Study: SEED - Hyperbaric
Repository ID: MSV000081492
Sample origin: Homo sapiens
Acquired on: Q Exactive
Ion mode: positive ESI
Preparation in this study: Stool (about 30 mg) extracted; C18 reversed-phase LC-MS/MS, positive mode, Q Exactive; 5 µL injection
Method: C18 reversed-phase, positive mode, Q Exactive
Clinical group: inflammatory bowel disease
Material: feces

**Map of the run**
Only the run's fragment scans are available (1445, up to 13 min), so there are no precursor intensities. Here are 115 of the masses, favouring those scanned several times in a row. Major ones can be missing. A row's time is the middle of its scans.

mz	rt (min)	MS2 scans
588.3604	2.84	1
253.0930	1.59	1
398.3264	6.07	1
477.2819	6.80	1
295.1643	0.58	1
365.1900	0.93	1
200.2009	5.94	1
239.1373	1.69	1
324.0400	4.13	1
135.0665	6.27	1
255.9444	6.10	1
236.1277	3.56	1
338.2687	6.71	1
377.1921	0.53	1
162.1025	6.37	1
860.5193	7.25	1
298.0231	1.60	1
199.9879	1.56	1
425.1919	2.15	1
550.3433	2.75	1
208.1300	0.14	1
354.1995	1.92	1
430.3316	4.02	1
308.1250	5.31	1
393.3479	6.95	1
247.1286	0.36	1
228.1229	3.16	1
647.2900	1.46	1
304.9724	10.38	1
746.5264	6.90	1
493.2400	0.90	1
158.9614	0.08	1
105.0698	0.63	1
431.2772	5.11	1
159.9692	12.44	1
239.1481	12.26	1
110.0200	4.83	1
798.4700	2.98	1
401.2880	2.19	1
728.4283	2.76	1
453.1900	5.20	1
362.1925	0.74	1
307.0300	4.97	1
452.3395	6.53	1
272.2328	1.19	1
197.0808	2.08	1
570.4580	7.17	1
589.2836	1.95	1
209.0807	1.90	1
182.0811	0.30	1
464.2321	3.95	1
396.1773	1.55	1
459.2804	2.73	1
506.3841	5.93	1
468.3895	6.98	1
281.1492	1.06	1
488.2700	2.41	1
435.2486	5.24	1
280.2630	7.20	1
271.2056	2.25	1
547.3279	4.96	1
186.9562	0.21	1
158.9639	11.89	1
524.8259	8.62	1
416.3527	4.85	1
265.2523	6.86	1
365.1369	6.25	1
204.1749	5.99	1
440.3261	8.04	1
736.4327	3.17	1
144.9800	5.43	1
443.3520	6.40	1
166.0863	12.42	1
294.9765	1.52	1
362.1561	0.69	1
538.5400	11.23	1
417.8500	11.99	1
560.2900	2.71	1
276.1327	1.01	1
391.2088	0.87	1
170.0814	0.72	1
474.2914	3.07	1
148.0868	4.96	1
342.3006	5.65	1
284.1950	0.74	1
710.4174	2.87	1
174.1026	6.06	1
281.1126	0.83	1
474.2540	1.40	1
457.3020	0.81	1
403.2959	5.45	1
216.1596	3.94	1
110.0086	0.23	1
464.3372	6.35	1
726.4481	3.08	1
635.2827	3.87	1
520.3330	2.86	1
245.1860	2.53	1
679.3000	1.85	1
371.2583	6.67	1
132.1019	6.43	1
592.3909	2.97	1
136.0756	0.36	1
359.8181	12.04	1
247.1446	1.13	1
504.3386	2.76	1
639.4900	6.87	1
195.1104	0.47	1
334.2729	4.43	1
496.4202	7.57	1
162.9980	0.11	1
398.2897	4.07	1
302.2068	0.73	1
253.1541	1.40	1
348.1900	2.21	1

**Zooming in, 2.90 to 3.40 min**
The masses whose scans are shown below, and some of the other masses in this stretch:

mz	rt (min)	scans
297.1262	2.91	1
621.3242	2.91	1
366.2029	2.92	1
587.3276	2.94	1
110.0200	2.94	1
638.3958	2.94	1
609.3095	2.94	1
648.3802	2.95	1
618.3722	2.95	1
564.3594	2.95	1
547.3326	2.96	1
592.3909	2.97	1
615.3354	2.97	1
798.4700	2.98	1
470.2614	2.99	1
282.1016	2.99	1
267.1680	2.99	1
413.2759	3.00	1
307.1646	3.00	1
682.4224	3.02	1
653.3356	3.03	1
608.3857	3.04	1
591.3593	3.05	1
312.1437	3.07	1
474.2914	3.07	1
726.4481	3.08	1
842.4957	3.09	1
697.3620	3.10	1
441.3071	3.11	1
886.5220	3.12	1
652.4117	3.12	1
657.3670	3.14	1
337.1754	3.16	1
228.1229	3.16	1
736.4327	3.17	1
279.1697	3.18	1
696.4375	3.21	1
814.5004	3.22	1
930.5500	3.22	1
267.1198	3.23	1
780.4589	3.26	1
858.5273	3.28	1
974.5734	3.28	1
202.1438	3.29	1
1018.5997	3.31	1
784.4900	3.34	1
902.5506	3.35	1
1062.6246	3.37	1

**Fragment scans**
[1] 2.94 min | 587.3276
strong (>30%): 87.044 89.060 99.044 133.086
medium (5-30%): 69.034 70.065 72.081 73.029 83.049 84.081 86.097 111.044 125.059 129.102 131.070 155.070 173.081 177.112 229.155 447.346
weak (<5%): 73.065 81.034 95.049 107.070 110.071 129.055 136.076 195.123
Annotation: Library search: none. No formula scored well. Fragments with one fitting formula: 155.070 C8H11O3+, 133.086 C6H13O3+, 131.070 C6H11O3+, 111.044 C6H7O2+, 99.044 C5H7O2+, 89.060 C4H9O2+, 87.044 C4H7O2+, 86.097 C5H12N+, 84.081 C5H10N+, 83.049 C5H7O+, 73.029 C3H5O2+, 72.081 C4H10N+, 70.065 C4H8N+, 69.034 C4H5O+. Commonly read as 133.086 (polyethylene glycol unit), 89.060 (polyethylene glycol unit), 70.065 (proline immonium), though other structures fit.

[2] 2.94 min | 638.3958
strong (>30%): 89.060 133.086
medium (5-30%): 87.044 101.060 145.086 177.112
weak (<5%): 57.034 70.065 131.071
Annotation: Likely formula C27H56O15 ([M+NH4]+, ion C27H60NO15+).
Chance of each structure for C27H56O15 [M+NH4]+:
- OCCOCCOCCOCCOCCOCCOCCOCCOCCOCCOCCOCOCCOCCO (0.11)
- OCCOCCOCCOCCOCCOCCOCC(O)COCCOCCOCCOCCOCCOCCO (in silico) (0.10)
- something else (0.79)
Annotated peaks:
- 87.044 C4H7O2+
- 89.060 C4H9O2+
- 101.060 C5H9O2+
- 133.086 C6H13O3+
- 145.086 C7H13O3+
- 177.112 C8H17O4+

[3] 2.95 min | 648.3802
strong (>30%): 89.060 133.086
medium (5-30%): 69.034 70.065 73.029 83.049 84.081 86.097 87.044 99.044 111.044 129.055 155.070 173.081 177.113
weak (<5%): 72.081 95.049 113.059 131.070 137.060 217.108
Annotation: Likely formula C28H54O15 ([M+NH4]+, ion C28H58NO15+).
Chance of each structure for C28H54O15 [M+NH4]+:
- OCCOCCOCCOCCOCCOCCOC1COC2C(OCCOCCOCCOCCOCCO)COC12 (in silico) (0.14)
- something else (0.86)
Annotated peaks:
- 69.034 C4H5O+
- 73.029 C3H5O2+
- 83.049 C5H7O+
- 87.044 C4H7O2+
- 89.060 C4H9O2+
- 95.049 C6H7O+
- 99.044 C5H7O2+
- 111.044 C6H7O2+
- 113.059 C6H9O2+
- 129.055 C6H9O3+
- 133.086 C6H13O3+
- 137.060 C8H9O2+
- 155.070 C8H11O3+
- 173.081 C8H13O4+
- 177.113 C8H17O4+

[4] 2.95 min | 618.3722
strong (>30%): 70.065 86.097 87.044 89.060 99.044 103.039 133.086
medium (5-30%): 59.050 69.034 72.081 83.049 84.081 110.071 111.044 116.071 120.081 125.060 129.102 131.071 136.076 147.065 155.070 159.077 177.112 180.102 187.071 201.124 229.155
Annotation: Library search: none. No formula scored well. Fragments with one fitting formula: 159.077 C6H11N2O3+, 155.070 C8H11O3+, 136.076 C8H10NO+, 133.086 C6H13O3+, 131.071 C6H11O3+, 129.102 C6H13N2O+, 125.060 C7H9O2+, 120.081 C8H10N+, 116.071 C5H10NO2+, 111.044 C6H7O2+, 110.071 C5H8N3+, 103.039 C4H7O3+, 99.044 C5H7O2+, 89.060 C4H9O2+, 87.044 C4H7O2+, 86.097 C5H12N+, 84.081 C5H10N+, 83.049 C5H7O+, 72.081 C4H10N+, 70.065 C4H8N+, 69.034 C4H5O+, 59.050 C3H7O+. Commonly read as 133.086 (polyethylene glycol unit), 89.060 (polyethylene glycol unit), 86.097 (leucine or isoleucine immonium), though other structures fit.

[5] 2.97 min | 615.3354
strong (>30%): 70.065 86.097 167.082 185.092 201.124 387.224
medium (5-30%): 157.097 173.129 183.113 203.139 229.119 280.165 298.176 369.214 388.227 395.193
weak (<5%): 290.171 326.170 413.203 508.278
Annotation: Likely formula C27H46N6O10 ([M+H]+, ion C27H47N6O10+).
Annotated peaks:
- 70.065 C4H8N+
- 86.097 C5H12N+
- 157.097 C7H13N2O2+
- 167.082 C8H11N2O2+
- 173.129 C8H17N2O2+
- 183.113 C9H15N2O2+
- 185.092 C8H13N2O3+
- 201.124 C9H17N2O3+
- 203.139 C9H19N2O3+
- 229.119 C10H17N2O4+
- 280.165 C14H22N3O3+
- 290.171 C12H24N3O5+
- 298.176 C14H24N3O4+

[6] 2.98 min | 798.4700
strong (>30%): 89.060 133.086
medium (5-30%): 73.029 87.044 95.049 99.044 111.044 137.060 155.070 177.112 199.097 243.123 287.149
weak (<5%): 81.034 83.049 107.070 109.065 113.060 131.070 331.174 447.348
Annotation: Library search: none. No formula scored well. Fragments with one fitting formula: 155.070 C8H11O3+, 133.086 C6H13O3+, 111.044 C6H7O2+, 99.044 C5H7O2+, 95.049 C6H7O+, 89.060 C4H9O2+, 87.044 C4H7O2+, 73.029 C3H5O2+. Commonly read as 133.086 (polyethylene glycol unit), 89.060 (polyethylene glycol unit), though other structures fit.

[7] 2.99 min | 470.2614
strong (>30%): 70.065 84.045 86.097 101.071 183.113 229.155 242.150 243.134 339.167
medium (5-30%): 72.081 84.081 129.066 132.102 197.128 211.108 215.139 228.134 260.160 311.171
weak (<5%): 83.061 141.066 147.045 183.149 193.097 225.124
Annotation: Likely formula C21H35N5O7 ([M+H]+, ion C21H36N5O7+).
Annotated peaks:
- 70.065 C4H8N+
- 72.081 C4H10N+
- 83.061 C4H7N2+
- 84.045 C4H6NO+
- 84.081 C5H10N+
- 86.097 C5H12N+
- 101.071 C4H9N2O+
- 129.066 C5H9N2O2+
- 132.102 C6H14NO2+
- 183.113 C9H15N2O2+
- 197.128 C10H17N2O2+
- 211.108 C10H15N2O3+
- 215.139 C10H19N2O3+
- 225.124 C11H17N2O3+
- 228.134 C10H18N3O3+
- 229.155 C11H21N2O3+
- 242.150 C11H20N3O3+
- 243.134 C11H19N2O4+
- 260.160 C11H22N3O4+
- 311.171 C14H23N4O4+
- 339.167 C15H23N4O5+

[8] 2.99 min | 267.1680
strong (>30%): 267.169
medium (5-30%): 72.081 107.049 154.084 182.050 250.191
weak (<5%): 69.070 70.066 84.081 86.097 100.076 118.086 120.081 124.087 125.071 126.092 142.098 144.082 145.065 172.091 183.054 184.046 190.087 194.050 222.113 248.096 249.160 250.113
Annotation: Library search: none. No formula scored well. Fragments with one fitting formula: 126.092 C7H12NO+, 118.086 C5H12NO2+, 100.076 C5H10NO+, 86.097 C5H12N+, 84.081 C5H10N+, 72.081 C4H10N+, 70.066 C4H8N+, 69.070 C5H9+.

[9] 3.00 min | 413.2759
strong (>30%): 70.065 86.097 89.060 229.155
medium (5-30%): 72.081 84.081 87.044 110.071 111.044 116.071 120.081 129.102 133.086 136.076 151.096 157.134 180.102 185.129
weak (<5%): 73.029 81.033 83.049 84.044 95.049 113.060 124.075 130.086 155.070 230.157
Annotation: Likely formula C20H36N4O5 ([M+H]+, ion C20H37N4O5+).
Annotated peaks:
- 70.065 C4H8N+
- 72.081 C4H10N+
- 73.029 C3H5O2+
- 83.049 C5H7O+
- 84.044 C4H6NO+
- 84.081 C5H10N+
- 86.097 C5H12N+
- 87.044 C4H7O2+
- 95.049 C6H7O+
- 110.071 C5H8N3+
- 111.044 C6H7O2+
- 116.071 C5H10NO2+
- 120.081 C8H10N+
- 129.102 C6H13N2O+
- 136.076 C8H10NO+
- 151.096 C6H15O4+
- 155.070 C8H11O3+
- 157.134 C8H17N2O+
- 180.102 C10H14NO2+
- 185.129 C9H17N2O2+
- 229.155 C11H21N2O3+

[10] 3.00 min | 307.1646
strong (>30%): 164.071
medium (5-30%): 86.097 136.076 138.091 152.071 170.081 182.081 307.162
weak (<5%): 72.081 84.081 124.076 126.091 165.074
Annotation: The ion is C16H23N2O4+.
Annotated peaks:
- 86.097 C5H12N+
- 126.091 C7H12NO+
- 136.076 C8H10NO+
- 138.091 C8H12NO+
- 152.071 C8H10NO2+
- 164.071 C9H10NO2+
- 170.081 C8H12NO3+
- 182.081 C9H12NO3+
- 307.162 precursor

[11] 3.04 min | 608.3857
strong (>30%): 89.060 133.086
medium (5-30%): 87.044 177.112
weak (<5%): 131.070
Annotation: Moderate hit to HO-PEG13-OH, OCCOCCOCCOCCOCCOCCOCCOCCOCCOCCOCCOCCOCCO; C26H54O14 as [M+NH4]+. The formula is firmer than the structure.
Annotated peaks:
- 87.044 C4H7O2+
- 89.060 C4H9O2+
- 133.086 C6H13O3+
- 177.112 C8H17O4+

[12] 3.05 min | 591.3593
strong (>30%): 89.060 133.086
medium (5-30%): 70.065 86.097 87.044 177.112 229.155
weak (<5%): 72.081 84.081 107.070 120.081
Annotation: Comes out with scan 11, and the two masses fit one molecule, C26H54O14, as [M+NH4]+ there and [M+H]+ here. From this scan alone: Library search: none. No formula scored well. Fragments with one fitting formula: 133.086 C6H13O3+, 89.060 C4H9O2+, 87.044 C4H7O2+, 86.097 C5H12N+, 70.065 C4H8N+. Commonly read as 133.086 (polyethylene glycol unit), 89.060 (polyethylene glycol unit), though other structures fit.

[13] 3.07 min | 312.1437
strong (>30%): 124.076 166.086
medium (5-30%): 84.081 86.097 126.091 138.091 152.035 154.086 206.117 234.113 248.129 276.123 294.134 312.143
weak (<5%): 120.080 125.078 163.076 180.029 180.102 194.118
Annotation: The ion is C15H22NO6+.
Annotated peaks:
- 84.081 C5H10N+
- 86.097 C5H12N+
- 120.080 C8H10N+
- 124.076 C7H10NO+
- 126.091 C7H12NO+
- 138.091 C8H12NO+
- 152.035 C7H6NO3+
- 154.086 C8H12NO2+
- 166.086 C9H12NO2+
- 180.102 C10H14NO2+
- 206.117 C12H16NO2+
- 234.113 C13H16NO3+ (C2H6O3 lost)
- 248.129 C14H18NO3+ (CH2O2 + H2O lost)
- 276.123 C15H18NO4+ (2 H2O lost)
- 294.134 C15H20NO5+ (H2O lost)
- 312.143 precursor

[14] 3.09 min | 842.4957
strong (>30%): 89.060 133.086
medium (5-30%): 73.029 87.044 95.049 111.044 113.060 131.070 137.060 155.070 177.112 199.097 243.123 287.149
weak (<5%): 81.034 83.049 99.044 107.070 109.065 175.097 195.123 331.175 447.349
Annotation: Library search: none. No formula scored well. Fragments with one fitting formula: 155.070 C8H11O3+, 133.086 C6H13O3+, 131.070 C6H11O3+, 113.060 C6H9O2+, 111.044 C6H7O2+, 95.049 C6H7O+, 89.060 C4H9O2+, 87.044 C4H7O2+, 73.029 C3H5O2+. Commonly read as 133.086 (polyethylene glycol unit), 89.060 (polyethylene glycol unit), though other structures fit.

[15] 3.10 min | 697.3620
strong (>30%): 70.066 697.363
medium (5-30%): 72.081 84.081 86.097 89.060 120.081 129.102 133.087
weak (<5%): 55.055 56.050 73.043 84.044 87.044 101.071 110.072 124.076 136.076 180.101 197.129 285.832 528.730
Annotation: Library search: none. No formula scored well. Fragments with one fitting formula: 136.076 C8H10NO+, 133.087 C6H13O3+, 129.102 C6H13N2O+, 120.081 C8H10N+, 101.071 C4H9N2O+, 89.060 C4H9O2+, 87.044 C4H7O2+, 86.097 C5H12N+, 84.081 C5H10N+, 84.044 C4H6NO+, 72.081 C4H10N+, 70.066 C4H8N+, 56.050 C3H6N+, 55.055 C4H7+. Commonly read as 120.081 (phenylalanine immonium), 89.060 (polyethylene glycol unit), 86.097 (leucine or isoleucine immonium), though other structures fit.

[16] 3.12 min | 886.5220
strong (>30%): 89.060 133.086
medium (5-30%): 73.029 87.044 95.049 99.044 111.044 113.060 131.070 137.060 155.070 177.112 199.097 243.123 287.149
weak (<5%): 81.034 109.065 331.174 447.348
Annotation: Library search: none. No formula scored well. Fragments with one fitting formula: 155.070 C8H11O3+, 133.086 C6H13O3+, 131.070 C6H11O3+, 113.060 C6H9O2+, 111.044 C6H7O2+, 99.044 C5H7O2+, 95.049 C6H7O+, 89.060 C4H9O2+, 87.044 C4H7O2+, 73.029 C3H5O2+. Commonly read as 133.086 (polyethylene glycol unit), 89.060 (polyethylene glycol unit), though other structures fit.

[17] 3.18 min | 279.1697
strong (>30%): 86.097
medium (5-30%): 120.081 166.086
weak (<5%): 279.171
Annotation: [M+H]+ of C15H22N2O3; probably H-Leu-Phe-OH, CC(C)CC(N)C(=O)NC(Cc1ccccc1)C(=O)O or a near isomer.
Chance of each structure for C15H22N2O3 [M+H]+:
- H-Leu-Phe-OH, CC(C)CC(N)C(=O)NC(Cc1ccccc1)C(=O)O (0.26)
- H-Ile-Phe, CCC(C)C(N)C(=O)NC(Cc1ccccc1)C(=O)O (0.06)
- something else (0.68)
Annotated peaks:
- 86.097 C5H12N+
- 120.081 C8H10N+
- 166.086 C9H12NO2+
- 279.171 precursor

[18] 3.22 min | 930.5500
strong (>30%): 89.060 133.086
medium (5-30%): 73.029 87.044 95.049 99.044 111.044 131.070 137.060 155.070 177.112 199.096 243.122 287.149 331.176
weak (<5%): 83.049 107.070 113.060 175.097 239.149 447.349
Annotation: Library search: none. No formula scored well. Fragments with one fitting formula: 133.086 C6H13O3+, 131.070 C6H11O3+, 111.044 C6H7O2+, 99.044 C5H7O2+, 95.049 C6H7O+, 89.060 C4H9O2+, 87.044 C4H7O2+, 73.029 C3H5O2+. Commonly read as 133.086 (polyethylene glycol unit), 89.060 (polyethylene glycol unit), though other structures fit.

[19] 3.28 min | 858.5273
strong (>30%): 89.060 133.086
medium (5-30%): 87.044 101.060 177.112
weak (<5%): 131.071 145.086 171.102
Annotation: Ion formula probably C37H80NO20+.
Annotated peaks:
- 87.044 C4H7O2+
- 89.060 C4H9O2+
- 101.060 C5H9O2+
- 131.071 C6H11O3+
- 133.086 C6H13O3+
- 177.112 C8H17O4+

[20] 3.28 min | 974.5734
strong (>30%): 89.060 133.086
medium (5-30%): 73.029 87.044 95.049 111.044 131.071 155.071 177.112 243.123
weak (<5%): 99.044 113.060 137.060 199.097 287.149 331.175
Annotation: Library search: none. No formula scored well. Fragments with one fitting formula: 155.071 C8H11O3+, 133.086 C6H13O3+, 131.071 C6H11O3+, 111.044 C6H7O2+, 95.049 C6H7O+, 89.060 C4H9O2+, 87.044 C4H7O2+, 73.029 C3H5O2+. Commonly read as 133.086 (polyethylene glycol unit), 89.060 (polyethylene glycol unit), though other structures fit.

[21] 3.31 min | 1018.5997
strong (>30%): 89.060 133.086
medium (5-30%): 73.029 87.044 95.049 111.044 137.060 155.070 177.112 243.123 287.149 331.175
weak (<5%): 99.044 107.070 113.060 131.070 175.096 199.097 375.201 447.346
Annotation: Ion formula probably C44H92NO24+. This ion alone may not settle the call.
Annotated peaks:
- 73.029 C3H5O2+
- 87.044 C4H7O2+
- 89.060 C4H9O2+
- 95.049 C6H7O+
- 99.044 C5H7O2+
- 111.044 C6H7O2+
- 113.060 C6H9O2+
- 131.070 C6H11O3+
- 133.086 C6H13O3+
- 137.060 C8H9O2+
- 155.070 C8H11O3+
- 175.096 C8H15O4+
- 177.112 C8H17O4+
- 243.123 C12H19O5+
- 287.149 C14H23O6+
- 331.175 C16H27O7+

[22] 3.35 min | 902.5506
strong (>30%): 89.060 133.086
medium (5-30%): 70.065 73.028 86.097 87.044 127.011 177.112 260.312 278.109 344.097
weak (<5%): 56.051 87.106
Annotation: Ion formula probably C39H84NO21+.
Annotated peaks:
- 73.028 C3H5O2+
- 87.044 C4H7O2+
- 89.060 C4H9O2+
- 133.086 C6H13O3+
- 177.112 C8H17O4+
- 344.097 C14H18NO9+

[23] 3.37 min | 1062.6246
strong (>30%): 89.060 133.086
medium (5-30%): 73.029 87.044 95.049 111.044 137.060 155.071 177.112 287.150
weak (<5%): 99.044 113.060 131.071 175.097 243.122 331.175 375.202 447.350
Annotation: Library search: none. No formula scored well. Fragments with one fitting formula: 155.071 C8H11O3+, 133.086 C6H13O3+, 111.044 C6H7O2+, 95.049 C6H7O+, 89.060 C4H9O2+, 87.044 C4H7O2+, 73.029 C3H5O2+. Commonly read as 133.086 (polyethylene glycol unit), 89.060 (polyethylene glycol unit), though other structures fit.

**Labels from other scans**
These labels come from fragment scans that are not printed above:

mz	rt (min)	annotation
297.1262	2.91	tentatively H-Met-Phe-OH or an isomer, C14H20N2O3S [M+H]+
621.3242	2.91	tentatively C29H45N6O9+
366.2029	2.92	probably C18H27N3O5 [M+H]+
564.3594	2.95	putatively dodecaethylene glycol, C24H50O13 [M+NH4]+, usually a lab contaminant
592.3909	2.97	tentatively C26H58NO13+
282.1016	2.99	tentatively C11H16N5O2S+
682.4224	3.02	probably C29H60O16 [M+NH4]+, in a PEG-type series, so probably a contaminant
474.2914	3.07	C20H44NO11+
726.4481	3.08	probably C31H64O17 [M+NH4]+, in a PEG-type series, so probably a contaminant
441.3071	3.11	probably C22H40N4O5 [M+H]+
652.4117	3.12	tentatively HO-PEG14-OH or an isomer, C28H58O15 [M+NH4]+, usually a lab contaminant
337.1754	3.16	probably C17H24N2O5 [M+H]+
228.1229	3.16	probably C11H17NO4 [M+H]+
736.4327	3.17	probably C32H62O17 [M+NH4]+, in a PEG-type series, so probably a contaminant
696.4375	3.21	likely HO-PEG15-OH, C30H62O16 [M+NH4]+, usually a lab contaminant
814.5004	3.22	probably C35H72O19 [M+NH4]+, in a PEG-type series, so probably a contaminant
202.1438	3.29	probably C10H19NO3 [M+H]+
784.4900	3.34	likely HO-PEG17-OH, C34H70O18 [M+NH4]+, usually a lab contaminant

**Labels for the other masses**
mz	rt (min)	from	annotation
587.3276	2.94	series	probably a PEG-type polymer or detergent, one of a series 44.026 Da apart in neutral mass
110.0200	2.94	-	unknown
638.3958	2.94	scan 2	probably C27H56O15 [M+NH4]+, in a PEG-type series, so probably a contaminant
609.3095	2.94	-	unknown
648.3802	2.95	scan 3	probably C28H54O15 [M+NH4]+, in a PEG-type series, so probably a contaminant
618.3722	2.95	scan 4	unknown
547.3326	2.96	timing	probably [M+H]+ of the molecule that gives 564.3594 (putatively dodecaethylene glycol), usually a lab contaminant
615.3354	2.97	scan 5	probably C27H46N6O10 [M+H]+
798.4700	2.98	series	probably a PEG-type polymer or detergent, one of a series 44.026 Da apart in neutral mass
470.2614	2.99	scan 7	probably C21H35N5O7 [M+H]+
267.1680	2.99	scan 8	unknown
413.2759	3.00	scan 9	probably C20H36N4O5 [M+H]+
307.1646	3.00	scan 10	C16H23N2O4+
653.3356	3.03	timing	probably [M+Na]+ of the molecule that gives 648.3802 (C28H54O15), in a PEG-type series, so probably a contaminant
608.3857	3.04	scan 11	tentatively HO-PEG13-OH or an isomer, C26H54O14 [M+NH4]+, usually a lab contaminant
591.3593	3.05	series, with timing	probably [M+H]+ of the molecule that gives 608.3857 (tentatively HO-PEG13-OH or an isomer), usually a lab contaminant
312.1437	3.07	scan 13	C15H22NO6+
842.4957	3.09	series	probably a PEG-type polymer or detergent, one of a series 44.026 Da apart in neutral mass
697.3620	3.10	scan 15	unknown
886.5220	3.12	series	probably a PEG-type polymer or detergent, one of a series 44.026 Da apart in neutral mass
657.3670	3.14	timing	probably [M+Na]+ of the molecule that gives 652.4117 (tentatively HO-PEG14-OH or an isomer), usually a lab contaminant
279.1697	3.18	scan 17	likely H-Leu-Phe-OH or an isomer, C15H22N2O3 [M+H]+
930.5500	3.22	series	probably a PEG-type polymer or detergent, one of a series 44.026 Da apart in neutral mass
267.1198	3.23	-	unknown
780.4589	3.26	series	probably a PEG-type polymer or detergent, one of a series 44.026 Da apart in neutral mass
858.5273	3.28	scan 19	tentatively C37H80NO20+, in a PEG-type series, so probably a contaminant
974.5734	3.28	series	probably a PEG-type polymer or detergent, one of a series 44.026 Da apart in neutral mass
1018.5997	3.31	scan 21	tentatively C44H92NO24+, in a PEG-type series, so probably a contaminant
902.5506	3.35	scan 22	tentatively C39H84NO21+, in a PEG-type series, so probably a contaminant
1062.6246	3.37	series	probably a PEG-type polymer or detergent, one of a series 44.026 Da apart in neutral mass

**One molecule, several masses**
- At 2.95 min, 2 masses probably come from one molecule, C28H54O15, in a PEG-type series, so probably a contaminant: 648.3802 [M+NH4]+ and 653.3356 [M+Na]+.
- At 2.95 min, 2 masses probably come from one molecule, putatively dodecaethylene glycol (C24H50O13), usually a lab contaminant: 564.3594 [M+NH4]+ and 547.3326 [M+H]+.
- At 3.04 min, 2 masses probably come from one molecule, tentatively HO-PEG13-OH or an isomer (C26H54O14), usually a lab contaminant: 608.3857 [M+NH4]+ and 591.3593 [M+H]+.
- At 3.12 min, 2 masses probably come from one molecule, tentatively HO-PEG14-OH or an isomer (C28H58O15), usually a lab contaminant: 652.4117 [M+NH4]+ and 657.3670 [M+Na]+.